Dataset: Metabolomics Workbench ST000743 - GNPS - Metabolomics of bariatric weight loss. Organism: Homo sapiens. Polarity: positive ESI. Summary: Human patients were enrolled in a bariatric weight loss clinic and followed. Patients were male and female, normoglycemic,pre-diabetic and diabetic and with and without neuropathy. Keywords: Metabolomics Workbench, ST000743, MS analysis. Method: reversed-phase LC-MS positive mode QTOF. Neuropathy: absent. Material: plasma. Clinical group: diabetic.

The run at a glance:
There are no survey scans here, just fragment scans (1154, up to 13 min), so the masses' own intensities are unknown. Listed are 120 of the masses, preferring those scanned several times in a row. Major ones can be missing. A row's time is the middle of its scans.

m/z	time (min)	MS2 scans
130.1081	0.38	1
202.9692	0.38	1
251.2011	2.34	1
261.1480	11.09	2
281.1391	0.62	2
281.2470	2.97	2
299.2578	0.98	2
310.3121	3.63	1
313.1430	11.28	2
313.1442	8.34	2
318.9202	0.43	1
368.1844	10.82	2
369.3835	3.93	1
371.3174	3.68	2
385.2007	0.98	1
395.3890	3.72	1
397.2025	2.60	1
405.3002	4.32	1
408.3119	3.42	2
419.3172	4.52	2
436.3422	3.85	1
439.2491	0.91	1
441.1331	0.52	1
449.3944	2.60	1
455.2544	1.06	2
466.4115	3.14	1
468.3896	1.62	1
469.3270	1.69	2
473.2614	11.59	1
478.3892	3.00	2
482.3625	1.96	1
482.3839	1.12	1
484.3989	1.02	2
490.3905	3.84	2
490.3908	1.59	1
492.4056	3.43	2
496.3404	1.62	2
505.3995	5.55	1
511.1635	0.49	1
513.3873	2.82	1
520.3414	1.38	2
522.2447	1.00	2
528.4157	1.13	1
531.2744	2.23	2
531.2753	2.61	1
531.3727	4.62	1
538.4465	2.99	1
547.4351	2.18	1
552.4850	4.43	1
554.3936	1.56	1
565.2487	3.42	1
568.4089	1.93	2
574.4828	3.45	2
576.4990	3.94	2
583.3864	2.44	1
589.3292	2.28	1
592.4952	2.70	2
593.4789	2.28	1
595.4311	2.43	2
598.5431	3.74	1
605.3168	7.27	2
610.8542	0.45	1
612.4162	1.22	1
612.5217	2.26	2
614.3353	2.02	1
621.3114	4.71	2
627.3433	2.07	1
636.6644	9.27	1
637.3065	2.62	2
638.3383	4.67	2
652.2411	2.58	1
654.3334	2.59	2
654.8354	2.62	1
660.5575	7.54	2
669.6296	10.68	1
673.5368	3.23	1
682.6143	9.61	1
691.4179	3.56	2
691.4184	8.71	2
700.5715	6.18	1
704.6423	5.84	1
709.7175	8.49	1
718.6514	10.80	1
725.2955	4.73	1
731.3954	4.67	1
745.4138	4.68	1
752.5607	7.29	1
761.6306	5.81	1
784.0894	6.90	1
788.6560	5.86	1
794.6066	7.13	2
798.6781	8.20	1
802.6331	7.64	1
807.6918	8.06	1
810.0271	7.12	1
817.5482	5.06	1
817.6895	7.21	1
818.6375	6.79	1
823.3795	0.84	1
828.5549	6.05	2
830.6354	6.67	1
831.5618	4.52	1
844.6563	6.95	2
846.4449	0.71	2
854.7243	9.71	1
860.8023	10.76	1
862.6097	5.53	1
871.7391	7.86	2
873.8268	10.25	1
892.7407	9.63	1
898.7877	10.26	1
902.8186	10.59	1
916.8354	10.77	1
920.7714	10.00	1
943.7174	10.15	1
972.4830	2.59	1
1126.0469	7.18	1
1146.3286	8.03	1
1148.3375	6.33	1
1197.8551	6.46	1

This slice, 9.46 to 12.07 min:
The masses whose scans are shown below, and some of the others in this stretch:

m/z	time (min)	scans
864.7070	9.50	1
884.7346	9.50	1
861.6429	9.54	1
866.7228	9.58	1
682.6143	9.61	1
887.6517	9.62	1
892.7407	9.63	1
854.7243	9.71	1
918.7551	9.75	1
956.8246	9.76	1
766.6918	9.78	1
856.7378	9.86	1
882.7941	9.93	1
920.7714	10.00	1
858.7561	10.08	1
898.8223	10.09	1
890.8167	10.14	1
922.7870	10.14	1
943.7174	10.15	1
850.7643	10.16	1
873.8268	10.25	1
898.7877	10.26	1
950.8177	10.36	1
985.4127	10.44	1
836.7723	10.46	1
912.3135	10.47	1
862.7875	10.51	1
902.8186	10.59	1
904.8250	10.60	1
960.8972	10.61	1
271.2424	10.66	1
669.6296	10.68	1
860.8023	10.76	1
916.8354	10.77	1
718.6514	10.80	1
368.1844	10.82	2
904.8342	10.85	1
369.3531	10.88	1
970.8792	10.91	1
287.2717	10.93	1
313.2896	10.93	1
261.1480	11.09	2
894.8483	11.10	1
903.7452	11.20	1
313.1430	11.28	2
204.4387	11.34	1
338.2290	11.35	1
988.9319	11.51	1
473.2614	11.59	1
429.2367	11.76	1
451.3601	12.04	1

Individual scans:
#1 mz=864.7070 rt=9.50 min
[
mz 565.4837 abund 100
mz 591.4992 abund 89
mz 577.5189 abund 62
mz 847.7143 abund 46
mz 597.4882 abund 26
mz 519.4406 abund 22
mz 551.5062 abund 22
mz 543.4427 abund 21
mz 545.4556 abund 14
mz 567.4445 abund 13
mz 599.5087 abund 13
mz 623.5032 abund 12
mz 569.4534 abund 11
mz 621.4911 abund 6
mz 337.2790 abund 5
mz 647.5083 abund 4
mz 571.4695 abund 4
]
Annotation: The ion is C55H94NO6+. (p = 0.99). Class: Glycerolipids.
Peak formulas, by exact mass:
519.4406 = C33H59O4+
543.4427 = C35H59O4+
545.4556 = C35H61O4+
565.4837 = C35H65O5+
567.4445 = C37H59O4+
569.4534 = C37H61O4+
571.4695 = C37H63O4+
577.5189 = C37H69O4+
591.4992 = C37H67O5+
597.4882 = C39H65O4+
621.4911 = C41H65O4+
623.5032 = C41H67O4+

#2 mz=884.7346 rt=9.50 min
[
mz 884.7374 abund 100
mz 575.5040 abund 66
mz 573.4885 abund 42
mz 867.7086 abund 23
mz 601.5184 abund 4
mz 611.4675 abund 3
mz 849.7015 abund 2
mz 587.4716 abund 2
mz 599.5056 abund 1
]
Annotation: Ion formula probably C55H98NO7+.
Peak formulas, by exact mass:
573.4885 = C37H65O4+
575.5040 = C37H67O4+
601.5184 = C39H69O4+
611.4675 = C39H63O5+
867.7086 = C55H95O7+ loss of NH3
884.7374 = precursor

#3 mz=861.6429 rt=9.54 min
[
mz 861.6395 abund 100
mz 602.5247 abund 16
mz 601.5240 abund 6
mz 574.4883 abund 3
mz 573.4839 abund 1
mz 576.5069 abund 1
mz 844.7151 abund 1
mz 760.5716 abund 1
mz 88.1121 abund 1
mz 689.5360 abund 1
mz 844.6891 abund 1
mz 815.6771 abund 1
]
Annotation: Ion formula probably C53H90KO6+.
Peak formulas, by exact mass:
573.4839 = C37H65O4+
574.4883 = C39H67K+•
602.5247 = C39H70O4+•
861.6395 = precursor

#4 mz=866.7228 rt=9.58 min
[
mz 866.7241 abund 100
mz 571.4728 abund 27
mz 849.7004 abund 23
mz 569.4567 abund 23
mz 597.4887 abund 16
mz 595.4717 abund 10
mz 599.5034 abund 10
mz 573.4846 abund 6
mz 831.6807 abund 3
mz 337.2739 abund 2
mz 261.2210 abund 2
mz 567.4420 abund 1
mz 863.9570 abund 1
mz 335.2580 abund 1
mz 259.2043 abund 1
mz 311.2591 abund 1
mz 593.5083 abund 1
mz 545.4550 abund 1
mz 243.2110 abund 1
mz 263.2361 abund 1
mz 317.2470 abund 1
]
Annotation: triacylglycerol; TG 52:7; C55H92O6; [M+NH4]+.
Peak formulas, by exact mass:
261.2210 = C18H29O+
337.2739 = C21H37O3+
567.4420 = C37H59O4+
569.4567 = C37H61O4+
571.4728 = C37H63O4+
573.4846 = C37H65O4+
595.4717 = C39H63O4+
597.4887 = C39H65O4+
599.5034 = C39H67O4+
831.6807 = C55H91O5+ loss of H2O + NH3
849.7004 = C55H93O6+ loss of NH3
866.7241 = precursor

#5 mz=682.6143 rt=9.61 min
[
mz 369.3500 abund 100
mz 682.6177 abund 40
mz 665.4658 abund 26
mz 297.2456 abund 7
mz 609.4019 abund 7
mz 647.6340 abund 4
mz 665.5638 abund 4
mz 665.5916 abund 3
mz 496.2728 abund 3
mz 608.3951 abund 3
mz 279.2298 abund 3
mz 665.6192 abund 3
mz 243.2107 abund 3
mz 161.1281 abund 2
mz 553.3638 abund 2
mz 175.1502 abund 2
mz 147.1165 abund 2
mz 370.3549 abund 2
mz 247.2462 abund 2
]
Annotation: Lipid CE 18:2;O (C45H76O3, [M+NH4]+); chains and positions are not fixed. This scan alone may not settle the call. (p = 0.91).
Peak formulas, by exact mass:
369.3500 = C27H45+
682.6177 = precursor

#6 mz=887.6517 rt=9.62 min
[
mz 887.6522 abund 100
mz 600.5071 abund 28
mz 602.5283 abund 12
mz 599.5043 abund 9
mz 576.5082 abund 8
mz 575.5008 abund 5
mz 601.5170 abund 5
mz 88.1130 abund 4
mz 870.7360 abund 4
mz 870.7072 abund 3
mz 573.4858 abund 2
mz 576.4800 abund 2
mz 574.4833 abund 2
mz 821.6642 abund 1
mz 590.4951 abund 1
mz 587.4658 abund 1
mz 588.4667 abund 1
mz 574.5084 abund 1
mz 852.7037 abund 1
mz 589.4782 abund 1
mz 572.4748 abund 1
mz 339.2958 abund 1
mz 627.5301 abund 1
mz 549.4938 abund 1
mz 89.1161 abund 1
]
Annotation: Comes out with scan 4, and together they fit one molecule, C55H92O6, as [M+NH4]+ there and [M+K]+ here. The ion is then C55H92KO6+.
Peak formulas, by exact mass:
573.4858 = C37H65O4+
575.5008 = C37H67O4+
576.5082 = C37H68O4+•
587.4658 = C37H63O5+
599.5043 = C39H67O4+
601.5170 = C39H69O4+
602.5283 = C39H70O4+•
821.6642 = C53H89O6+ loss of C2H3K
887.6522 = precursor

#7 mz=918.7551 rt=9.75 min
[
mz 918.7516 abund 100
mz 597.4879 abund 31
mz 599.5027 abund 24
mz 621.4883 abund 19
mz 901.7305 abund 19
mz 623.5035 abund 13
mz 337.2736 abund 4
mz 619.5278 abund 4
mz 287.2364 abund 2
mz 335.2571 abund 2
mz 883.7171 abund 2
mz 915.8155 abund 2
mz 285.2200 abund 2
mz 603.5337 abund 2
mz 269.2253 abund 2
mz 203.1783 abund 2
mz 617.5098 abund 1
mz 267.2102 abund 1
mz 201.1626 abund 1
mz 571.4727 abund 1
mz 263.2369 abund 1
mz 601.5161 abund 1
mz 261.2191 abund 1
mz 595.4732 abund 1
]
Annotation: Level 3: TG 56:9 | C59H96O6 | [M+NH4]+. Sum composition; the individual chains are not resolved.
Peak formulas, by exact mass:
203.1783 = C15H23+
269.2253 = C20H29+
285.2200 = C20H29O+
287.2364 = C20H31O+
335.2571 = C21H35O3+
337.2736 = C21H37O3+
597.4879 = C39H65O4+
599.5027 = C39H67O4+
603.5337 = C39H71O4+
619.5278 = C39H71O5+
621.4883 = C41H65O4+
623.5035 = C41H67O4+
883.7171 = C59H95O5+ loss of H2O + NH3
901.7305 = C59H97O6+ loss of NH3
918.7516 = precursor

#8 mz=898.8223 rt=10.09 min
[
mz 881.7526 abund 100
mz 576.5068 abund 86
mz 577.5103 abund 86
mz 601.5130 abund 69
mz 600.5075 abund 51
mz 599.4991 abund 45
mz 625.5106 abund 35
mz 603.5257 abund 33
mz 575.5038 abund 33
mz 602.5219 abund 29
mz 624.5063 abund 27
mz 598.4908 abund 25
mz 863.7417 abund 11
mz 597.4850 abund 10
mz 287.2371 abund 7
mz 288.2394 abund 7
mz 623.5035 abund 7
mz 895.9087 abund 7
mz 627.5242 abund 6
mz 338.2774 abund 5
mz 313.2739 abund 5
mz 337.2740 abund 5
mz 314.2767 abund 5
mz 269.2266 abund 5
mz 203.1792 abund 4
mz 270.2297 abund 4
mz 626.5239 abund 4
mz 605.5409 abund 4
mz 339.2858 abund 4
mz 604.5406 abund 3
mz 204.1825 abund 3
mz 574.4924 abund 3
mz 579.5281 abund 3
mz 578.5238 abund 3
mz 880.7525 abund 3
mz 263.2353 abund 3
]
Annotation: Ion formula probably C58H108NO5+. This ion alone may not settle the call.

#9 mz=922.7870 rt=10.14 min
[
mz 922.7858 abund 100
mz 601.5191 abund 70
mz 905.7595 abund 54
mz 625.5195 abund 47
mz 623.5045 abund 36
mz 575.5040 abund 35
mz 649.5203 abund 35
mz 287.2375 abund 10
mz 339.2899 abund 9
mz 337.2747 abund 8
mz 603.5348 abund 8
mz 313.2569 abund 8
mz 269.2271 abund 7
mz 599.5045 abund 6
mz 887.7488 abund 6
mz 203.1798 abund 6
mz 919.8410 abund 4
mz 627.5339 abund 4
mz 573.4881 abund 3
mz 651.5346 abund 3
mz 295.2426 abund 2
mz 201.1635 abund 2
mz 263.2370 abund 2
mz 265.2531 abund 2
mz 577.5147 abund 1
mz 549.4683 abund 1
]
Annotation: Lipid: TG 56:7 (C59H100O6, [M+NH4]+). Sum composition; the individual chains are not resolved.
Peak formulas, by exact mass:
203.1798 = C15H23+
269.2271 = C20H29+
287.2375 = C20H31O+
337.2747 = C21H37O3+
339.2899 = C21H39O3+
575.5040 = C37H67O4+
599.5045 = C39H67O4+
601.5191 = C39H69O4+
603.5348 = C39H71O4+
623.5045 = C41H67O4+
625.5195 = C41H69O4+
627.5339 = C41H71O4+
649.5203 = C43H69O4+
887.7488 = C59H99O5+ loss of H2O + NH3
905.7595 = C59H101O6+ loss of NH3
922.7858 = precursor

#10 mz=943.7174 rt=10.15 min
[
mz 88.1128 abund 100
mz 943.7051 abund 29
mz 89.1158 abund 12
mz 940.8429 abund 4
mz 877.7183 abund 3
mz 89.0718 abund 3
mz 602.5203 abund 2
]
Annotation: Appears at about the same time as scan 9, and the two masses fit one molecule, C59H100O6, as [M+NH4]+ there and [M+K]+ here. That would make the ion C59H100KO6+.

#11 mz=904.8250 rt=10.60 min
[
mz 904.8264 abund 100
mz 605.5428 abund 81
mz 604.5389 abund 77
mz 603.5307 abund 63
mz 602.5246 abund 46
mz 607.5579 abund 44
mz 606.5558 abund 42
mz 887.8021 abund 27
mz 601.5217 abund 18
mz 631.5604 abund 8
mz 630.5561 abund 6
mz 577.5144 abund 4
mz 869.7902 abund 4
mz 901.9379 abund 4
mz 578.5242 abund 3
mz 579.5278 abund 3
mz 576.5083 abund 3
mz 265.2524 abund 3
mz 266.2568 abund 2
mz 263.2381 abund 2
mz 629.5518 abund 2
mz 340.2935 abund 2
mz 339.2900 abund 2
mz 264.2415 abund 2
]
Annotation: The ion is C57H108NO6+. (p = 0.94) Class: Glycerolipids. What was isolated is the M+2 isotope of that ion.

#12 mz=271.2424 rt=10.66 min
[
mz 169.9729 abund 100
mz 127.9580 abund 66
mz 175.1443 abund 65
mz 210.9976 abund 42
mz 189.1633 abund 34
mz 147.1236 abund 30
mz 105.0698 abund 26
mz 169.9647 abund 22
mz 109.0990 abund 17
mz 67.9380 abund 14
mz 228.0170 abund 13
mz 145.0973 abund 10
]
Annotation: Low-mass fragments fit 105.0698 C8H9+. Formula: undetermined. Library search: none.

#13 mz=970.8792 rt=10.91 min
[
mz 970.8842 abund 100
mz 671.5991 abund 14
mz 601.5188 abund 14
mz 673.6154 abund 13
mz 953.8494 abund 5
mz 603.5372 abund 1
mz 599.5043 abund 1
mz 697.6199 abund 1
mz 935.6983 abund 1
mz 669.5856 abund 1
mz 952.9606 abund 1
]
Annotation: Lipid: TG 59:4 (C62H112O6, [M+NH4]+).
Peak formulas, by exact mass:
599.5043 = C39H67O4+
601.5188 = C39H69O4+
603.5372 = C39H71O4+
669.5856 = C44H77O4+
671.5991 = C44H79O4+
673.6154 = C44H81O4+
953.8494 = C62H113O6+ loss of NH3
970.8842 = precursor

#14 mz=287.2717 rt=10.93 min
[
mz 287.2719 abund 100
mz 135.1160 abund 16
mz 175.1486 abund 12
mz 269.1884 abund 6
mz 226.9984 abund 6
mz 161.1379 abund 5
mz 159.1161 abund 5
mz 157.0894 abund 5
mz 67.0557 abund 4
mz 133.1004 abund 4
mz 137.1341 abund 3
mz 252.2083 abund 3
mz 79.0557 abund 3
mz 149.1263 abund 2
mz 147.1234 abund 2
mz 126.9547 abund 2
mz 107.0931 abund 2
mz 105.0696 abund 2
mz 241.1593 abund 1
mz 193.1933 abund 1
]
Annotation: Ion formula probably C21H35+. This scan alone may not settle the call.

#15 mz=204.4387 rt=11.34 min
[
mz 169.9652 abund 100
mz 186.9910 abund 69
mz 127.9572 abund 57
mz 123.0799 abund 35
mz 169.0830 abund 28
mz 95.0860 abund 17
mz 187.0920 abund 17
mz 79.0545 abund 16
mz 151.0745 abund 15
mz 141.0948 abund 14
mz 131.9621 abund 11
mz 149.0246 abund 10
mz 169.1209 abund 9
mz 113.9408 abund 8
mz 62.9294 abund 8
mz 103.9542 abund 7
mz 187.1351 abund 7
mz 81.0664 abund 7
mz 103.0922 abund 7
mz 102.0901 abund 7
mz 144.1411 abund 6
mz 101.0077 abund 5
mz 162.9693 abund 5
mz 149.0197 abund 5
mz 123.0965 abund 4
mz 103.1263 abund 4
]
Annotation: Formula: undetermined. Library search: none.

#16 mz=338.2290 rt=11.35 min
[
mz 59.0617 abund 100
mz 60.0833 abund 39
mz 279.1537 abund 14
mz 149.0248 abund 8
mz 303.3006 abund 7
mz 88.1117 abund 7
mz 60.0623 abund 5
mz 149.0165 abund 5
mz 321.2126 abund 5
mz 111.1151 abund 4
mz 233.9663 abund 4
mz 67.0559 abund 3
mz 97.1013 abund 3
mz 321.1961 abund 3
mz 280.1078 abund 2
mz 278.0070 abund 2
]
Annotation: Neutral losses: C3H9N to 279.1537. Low-mass fragments fit 88.1117 C5H14N+. Formula: undetermined. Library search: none.

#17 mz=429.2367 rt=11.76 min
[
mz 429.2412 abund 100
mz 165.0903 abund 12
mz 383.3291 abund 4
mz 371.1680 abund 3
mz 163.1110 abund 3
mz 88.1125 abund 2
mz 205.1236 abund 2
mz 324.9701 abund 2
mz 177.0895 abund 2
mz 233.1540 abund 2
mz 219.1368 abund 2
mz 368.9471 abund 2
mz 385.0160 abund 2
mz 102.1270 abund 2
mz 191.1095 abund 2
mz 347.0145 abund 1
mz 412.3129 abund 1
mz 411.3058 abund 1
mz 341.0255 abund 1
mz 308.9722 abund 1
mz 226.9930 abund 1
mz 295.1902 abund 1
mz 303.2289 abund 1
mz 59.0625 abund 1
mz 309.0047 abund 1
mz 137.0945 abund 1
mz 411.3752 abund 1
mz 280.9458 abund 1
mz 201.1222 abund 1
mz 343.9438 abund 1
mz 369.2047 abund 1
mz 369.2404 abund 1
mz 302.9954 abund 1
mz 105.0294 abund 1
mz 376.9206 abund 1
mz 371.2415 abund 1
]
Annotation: Low-mass fragments fit 102.1270 C6H16N+, 88.1125 C5H14N+. Formula: undetermined. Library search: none.

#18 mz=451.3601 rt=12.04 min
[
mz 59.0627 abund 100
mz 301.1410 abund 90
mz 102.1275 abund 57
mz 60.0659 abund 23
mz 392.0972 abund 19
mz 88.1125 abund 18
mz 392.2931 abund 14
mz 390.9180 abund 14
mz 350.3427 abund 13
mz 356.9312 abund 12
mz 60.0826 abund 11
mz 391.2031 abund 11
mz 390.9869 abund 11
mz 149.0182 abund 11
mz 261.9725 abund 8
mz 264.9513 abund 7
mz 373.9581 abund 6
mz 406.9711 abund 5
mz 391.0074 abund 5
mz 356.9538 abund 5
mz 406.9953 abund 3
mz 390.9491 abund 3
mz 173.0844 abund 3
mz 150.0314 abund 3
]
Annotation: Low-mass fragments fit 102.1275 C6H16N+, 88.1125 C5H14N+. Formula: undetermined. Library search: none.

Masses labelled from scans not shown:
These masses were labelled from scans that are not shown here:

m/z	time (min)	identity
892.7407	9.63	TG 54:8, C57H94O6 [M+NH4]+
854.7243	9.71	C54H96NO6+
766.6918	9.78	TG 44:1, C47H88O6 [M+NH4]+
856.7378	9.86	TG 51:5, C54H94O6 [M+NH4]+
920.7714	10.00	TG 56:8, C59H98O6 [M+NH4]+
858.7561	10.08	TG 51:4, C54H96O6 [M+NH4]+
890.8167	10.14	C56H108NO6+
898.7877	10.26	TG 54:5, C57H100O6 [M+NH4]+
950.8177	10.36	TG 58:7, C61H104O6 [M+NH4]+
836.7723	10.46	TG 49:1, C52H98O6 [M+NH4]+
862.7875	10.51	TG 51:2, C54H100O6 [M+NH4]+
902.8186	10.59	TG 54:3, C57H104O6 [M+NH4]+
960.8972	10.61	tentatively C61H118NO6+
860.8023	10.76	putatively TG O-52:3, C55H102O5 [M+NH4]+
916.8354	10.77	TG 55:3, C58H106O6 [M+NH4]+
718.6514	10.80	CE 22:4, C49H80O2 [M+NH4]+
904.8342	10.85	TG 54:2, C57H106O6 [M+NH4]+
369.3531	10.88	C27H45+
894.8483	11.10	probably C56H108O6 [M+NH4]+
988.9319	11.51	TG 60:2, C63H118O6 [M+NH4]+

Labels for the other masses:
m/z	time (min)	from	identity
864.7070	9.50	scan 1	C55H94NO6+
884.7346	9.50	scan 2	tentatively C55H98NO7+
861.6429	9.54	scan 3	tentatively C53H90KO6+
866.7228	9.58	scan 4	TG 52:7, C55H92O6 [M+NH4]+
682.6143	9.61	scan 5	likely CE 18:2;O, C45H76O3 [M+NH4]+
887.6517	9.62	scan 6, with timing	probably [M+K]+ of the molecule that gives 866.7228 (TG 52:7)
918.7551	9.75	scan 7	TG 56:9, C59H96O6 [M+NH4]+
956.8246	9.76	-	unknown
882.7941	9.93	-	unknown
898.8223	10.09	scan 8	tentatively C58H108NO5+
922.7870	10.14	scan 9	TG 56:7, C59H100O6 [M+NH4]+
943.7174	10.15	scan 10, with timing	probably [M+K]+ of the molecule that gives 922.7870 (TG 56:7)
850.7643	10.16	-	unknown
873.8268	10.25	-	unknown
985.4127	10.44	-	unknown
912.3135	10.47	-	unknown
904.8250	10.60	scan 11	perhaps an isotope peak of C57H108NO6+
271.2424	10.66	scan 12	unknown
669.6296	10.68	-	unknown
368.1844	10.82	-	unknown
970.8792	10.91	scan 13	TG 59:4, C62H112O6 [M+NH4]+
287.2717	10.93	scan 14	tentatively C21H35+
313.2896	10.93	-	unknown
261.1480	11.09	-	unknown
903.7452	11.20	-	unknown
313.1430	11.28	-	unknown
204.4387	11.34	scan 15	unknown
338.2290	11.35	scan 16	unknown
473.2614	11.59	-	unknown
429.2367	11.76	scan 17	unknown
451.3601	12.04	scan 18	unknown

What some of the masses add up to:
- At 9.58 min, 2 masses probably come from one molecule, TG 52:7 (C55H92O6): 866.7228 [M+NH4]+ and 887.6517 [M+K]+.
- At 10.14 min, 2 masses probably come from one molecule, TG 56:7 (C59H100O6): 922.7870 [M+NH4]+ and 943.7174 [M+K]+.